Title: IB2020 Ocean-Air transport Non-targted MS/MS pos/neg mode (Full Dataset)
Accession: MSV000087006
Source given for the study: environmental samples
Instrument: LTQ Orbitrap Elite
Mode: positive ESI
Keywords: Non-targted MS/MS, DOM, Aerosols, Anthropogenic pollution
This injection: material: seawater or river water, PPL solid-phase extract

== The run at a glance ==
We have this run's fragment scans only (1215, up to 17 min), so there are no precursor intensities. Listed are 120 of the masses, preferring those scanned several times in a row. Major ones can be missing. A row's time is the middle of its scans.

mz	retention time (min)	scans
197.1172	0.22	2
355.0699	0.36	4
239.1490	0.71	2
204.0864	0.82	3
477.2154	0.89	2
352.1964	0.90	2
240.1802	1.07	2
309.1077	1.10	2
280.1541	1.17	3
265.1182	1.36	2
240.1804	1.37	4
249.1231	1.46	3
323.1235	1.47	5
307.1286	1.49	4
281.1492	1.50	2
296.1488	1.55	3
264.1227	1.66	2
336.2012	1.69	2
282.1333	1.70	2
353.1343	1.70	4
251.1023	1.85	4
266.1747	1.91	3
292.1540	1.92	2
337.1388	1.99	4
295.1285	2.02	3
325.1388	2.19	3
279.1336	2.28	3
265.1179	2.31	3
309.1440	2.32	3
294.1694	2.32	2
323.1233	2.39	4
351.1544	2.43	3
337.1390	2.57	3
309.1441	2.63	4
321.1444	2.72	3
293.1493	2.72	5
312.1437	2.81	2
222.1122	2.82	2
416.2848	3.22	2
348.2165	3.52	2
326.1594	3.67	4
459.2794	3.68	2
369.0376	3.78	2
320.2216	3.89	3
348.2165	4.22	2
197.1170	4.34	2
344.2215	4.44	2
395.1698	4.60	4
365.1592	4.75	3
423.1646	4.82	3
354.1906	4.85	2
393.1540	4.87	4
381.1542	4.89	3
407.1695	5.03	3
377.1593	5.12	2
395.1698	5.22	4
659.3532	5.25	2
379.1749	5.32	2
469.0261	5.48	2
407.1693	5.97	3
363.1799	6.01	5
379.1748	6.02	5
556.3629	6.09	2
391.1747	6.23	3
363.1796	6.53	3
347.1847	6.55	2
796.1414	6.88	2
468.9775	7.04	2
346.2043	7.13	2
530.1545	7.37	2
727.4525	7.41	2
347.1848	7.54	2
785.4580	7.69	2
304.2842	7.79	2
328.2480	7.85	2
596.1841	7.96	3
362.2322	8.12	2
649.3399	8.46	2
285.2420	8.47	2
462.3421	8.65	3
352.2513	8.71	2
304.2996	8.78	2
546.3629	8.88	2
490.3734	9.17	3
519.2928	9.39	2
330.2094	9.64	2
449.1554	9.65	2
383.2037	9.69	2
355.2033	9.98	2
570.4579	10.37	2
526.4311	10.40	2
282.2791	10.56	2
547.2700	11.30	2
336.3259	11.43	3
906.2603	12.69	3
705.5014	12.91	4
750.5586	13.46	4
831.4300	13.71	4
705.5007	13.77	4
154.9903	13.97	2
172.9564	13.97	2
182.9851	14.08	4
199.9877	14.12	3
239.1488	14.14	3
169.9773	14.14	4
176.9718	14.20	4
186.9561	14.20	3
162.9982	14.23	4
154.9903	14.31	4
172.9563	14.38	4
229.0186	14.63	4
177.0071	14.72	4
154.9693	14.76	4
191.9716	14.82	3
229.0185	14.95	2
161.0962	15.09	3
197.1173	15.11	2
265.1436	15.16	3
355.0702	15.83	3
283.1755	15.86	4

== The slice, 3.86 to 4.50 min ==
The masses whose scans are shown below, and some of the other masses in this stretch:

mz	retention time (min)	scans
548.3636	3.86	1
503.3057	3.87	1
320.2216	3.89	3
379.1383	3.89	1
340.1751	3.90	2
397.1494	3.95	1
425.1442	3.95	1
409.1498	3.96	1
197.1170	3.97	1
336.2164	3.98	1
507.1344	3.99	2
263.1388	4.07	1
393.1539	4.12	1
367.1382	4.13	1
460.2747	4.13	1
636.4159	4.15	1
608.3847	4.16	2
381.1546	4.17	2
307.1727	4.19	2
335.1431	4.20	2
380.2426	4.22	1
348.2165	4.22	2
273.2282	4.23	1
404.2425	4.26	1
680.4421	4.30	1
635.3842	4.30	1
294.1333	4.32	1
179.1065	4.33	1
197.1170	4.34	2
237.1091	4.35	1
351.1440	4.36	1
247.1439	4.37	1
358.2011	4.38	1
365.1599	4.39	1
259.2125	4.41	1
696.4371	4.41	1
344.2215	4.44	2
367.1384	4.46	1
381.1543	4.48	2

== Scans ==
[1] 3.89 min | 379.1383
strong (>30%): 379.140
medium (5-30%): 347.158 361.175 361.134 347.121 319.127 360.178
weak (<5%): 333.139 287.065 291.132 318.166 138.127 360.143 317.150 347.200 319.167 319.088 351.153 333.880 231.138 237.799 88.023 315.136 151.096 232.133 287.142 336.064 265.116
Best ion formula, uncertain: C19H23O8+. A better scan would help confirm this.

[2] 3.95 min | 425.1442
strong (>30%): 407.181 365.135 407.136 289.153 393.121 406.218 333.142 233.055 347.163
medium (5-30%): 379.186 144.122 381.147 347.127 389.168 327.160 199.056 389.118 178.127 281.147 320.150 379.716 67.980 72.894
Best ion formula, uncertain: C20H25O10+. The call may need more than this one scan.

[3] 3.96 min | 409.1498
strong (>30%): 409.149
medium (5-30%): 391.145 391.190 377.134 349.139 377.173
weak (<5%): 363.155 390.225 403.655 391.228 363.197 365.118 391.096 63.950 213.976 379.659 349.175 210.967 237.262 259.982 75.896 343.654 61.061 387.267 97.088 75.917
Best ion formula, uncertain: C20H25O9+. A better scan would help confirm this.

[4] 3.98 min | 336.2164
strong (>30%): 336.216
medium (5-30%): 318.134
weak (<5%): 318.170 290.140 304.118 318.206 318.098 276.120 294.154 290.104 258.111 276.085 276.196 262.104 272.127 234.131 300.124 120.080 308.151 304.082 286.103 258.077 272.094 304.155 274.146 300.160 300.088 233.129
Reads as calcium adduct ion (CaC13H34N3O4+).

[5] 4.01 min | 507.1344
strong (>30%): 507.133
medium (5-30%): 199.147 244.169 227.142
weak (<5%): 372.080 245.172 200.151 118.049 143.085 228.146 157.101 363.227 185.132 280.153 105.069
Low-mass fragments fit 157.101 C12H13+, 143.085 C11H11+, 118.049 C4H8NO3+.

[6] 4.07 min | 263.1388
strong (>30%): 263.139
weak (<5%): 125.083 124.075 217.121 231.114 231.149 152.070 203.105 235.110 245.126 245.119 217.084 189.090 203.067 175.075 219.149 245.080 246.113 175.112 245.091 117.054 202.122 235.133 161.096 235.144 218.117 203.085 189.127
Best ion formula, uncertain: C14H19N2O3+. This ion alone may not settle the call.

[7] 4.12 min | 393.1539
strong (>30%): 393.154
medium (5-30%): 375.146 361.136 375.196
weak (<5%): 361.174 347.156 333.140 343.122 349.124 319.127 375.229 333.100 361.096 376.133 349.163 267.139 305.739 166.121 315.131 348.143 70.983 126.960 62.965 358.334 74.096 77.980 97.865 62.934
The ion is C20H25O8+. A better scan would help confirm this.

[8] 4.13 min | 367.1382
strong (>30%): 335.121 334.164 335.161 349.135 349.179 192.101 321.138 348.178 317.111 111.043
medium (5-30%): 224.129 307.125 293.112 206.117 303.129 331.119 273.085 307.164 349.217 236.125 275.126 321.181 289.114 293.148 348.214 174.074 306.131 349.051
The ion is C18H23O8+. A better scan would help confirm this.

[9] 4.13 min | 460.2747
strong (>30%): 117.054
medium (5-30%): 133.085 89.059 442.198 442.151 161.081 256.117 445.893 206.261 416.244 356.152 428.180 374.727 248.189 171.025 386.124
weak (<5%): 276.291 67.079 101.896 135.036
Low-mass fragments fit 161.081 C8H9N4+, 133.085 C6H13O3+, 117.054 C5H9O3+, 89.059 C4H9O2+.

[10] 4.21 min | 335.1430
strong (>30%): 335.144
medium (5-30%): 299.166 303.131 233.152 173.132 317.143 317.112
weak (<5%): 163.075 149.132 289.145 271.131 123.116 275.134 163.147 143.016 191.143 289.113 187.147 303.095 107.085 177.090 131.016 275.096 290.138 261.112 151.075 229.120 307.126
Low-mass fragments fit 173.132 C13H17+, 163.147 C12H19+, 151.075 C9H11O2+, 149.132 C11H17+, 123.116 C9H15+, 107.085 C8H11+.

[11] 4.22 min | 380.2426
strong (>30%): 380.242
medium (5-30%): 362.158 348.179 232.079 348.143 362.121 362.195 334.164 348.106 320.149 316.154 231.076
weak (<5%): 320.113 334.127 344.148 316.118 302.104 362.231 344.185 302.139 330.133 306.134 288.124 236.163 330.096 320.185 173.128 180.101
Losses from the precursor: H2O to 362.231. Low-mass fragments fit 173.128 C8H17N2O2+.

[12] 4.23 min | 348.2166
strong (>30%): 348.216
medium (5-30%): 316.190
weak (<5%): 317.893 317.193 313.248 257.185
C20H30NO4+; most likely C20H29NO4 as [M+H]+. No structure assigned.

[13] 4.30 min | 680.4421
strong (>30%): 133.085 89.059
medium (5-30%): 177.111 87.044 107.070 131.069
C30H66NO15+; most likely C30H62O15 as [M+NH4]+. No structure assigned. Class: Organooxygen compounds.
Assigned peaks: 177.111: C8H17O4+; 133.085: C6H13O3+; 131.069: C6H11O3+; 107.070: C4H11O3+; 89.059: C4H9O2+; 87.044: C4H7O2+
Structure candidates for C30H62O15 [M+NH4]+, most likely first: 0.43 CCOCCOCCOCCOCCOCCOCCOCCOCCOCCOCCOCCOCCOCCOCCO; 0.17 OCCOCCOCCOCCOCCOCCOCCCCOCCOCCOCCOCCOCCOCCOCCO; 0.40 not listed

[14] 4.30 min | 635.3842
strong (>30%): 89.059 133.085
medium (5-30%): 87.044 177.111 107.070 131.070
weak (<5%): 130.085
[M+H]+ of C28H58O15, probably HO-PEG14-OH, OCCOCCOCCOCCOCCOCCOCCOCCOCCOCCOCCOCCOCCOCCO. Class: Organooxygen compounds.
Assigned peaks: 177.111: C8H17O4+ from *CCOCCOCCOCCO; 133.085: C6H13O3+ from *CCOCCOCCO; 131.070: C6H11O3+; 107.070: C4H11O3+ from *OCCOCCO; 89.059: C4H9O2+ from *CCOCCO; 87.044: C4H7O2+
Structure candidates for C28H58O15 [M+H]+, most likely first: 0.70 HO-PEG14-OH, OCCOCCOCCOCCOCCOCCOCCOCCOCCOCCOCCOCCOCCOCCO; 0.30 not listed

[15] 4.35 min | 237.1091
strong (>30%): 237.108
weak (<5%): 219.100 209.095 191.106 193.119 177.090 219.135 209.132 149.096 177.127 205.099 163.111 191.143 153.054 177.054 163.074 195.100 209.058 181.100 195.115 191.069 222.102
Best ion formula, uncertain: C11H18NaO4+.

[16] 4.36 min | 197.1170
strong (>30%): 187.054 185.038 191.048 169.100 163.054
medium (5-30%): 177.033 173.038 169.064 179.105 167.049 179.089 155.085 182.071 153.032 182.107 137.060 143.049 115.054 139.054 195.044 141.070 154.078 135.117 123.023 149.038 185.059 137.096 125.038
The ion is C11H17O3+. A better scan would help confirm this.

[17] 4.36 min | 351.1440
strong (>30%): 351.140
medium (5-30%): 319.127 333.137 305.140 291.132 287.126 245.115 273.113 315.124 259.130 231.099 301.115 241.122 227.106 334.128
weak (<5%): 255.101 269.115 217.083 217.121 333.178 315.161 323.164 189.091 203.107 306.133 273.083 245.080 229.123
Losses from the precursor: CH2O2 + H2O to 287.126, C6H10O5 to 189.091.

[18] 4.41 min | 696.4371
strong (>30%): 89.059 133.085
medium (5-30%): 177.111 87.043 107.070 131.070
[M+NH4]+ of C30H62O16, probably HO-PEG15-OH, OCCOCCOCCOCCOCCOCCOCCOCCOCCOCCOCCOCCOCCOCCOCCO. Class: Organooxygen compounds.
Assigned peaks: 177.111: C8H17O4+ from *CCOCCOCCOCCO; 133.085: C6H13O3+ from *CCOCCOCCO; 131.070: C6H11O3+; 107.070: C4H11O3+ from *OCCOCCO; 89.059: C4H9O2+ from *CCOCCO; 87.043: C4H7O2+
Structure candidates for C30H62O16 [M+NH4]+, most likely first: 0.89 HO-PEG15-OH, OCCOCCOCCOCCOCCOCCOCCOCCOCCOCCOCCOCCOCCOCCOCCO; 0.11 not listed

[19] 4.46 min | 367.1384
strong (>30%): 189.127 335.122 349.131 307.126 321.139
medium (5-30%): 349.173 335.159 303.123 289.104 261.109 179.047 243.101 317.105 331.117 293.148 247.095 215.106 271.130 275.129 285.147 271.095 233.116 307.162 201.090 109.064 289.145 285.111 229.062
Low-mass fragments fit 109.064 C7H9O+.

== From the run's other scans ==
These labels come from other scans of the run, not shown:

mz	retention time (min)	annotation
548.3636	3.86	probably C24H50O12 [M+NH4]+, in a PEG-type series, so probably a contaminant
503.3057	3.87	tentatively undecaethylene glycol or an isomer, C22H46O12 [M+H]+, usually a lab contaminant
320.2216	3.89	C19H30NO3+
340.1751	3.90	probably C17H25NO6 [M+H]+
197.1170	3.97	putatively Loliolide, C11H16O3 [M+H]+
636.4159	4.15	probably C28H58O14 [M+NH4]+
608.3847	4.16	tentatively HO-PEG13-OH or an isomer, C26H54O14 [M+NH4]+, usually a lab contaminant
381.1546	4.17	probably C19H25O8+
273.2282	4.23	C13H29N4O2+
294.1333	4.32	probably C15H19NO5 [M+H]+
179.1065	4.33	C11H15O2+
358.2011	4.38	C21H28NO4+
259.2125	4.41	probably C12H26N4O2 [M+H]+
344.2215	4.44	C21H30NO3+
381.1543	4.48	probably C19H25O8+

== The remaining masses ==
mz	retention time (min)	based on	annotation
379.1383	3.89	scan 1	tentatively C19H23O8+
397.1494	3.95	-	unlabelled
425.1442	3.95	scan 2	tentatively C20H25O10+
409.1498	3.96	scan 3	tentatively C20H25O9+
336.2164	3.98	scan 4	probably a calcium adduct ion
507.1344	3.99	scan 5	unlabelled
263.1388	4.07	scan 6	tentatively C14H19N2O3+
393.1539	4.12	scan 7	probably C20H25O8+
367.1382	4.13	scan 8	probably C18H23O8+
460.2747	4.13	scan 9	unlabelled
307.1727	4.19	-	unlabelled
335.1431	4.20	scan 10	unlabelled
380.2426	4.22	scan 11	unlabelled
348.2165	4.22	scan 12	probably C20H29NO4 [M+H]+
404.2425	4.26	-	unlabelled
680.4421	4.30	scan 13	probably C30H62O15 [M+NH4]+
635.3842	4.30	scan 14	likely HO-PEG14-OH, C28H58O15 [M+H]+, usually a lab contaminant
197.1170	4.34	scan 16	probably C11H17O3+
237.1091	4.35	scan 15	tentatively C11H18NaO4+
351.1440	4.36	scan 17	unlabelled
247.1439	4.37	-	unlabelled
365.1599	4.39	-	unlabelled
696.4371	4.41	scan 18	likely HO-PEG15-OH, C30H62O16 [M+NH4]+, usually a lab contaminant
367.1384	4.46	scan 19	unlabelled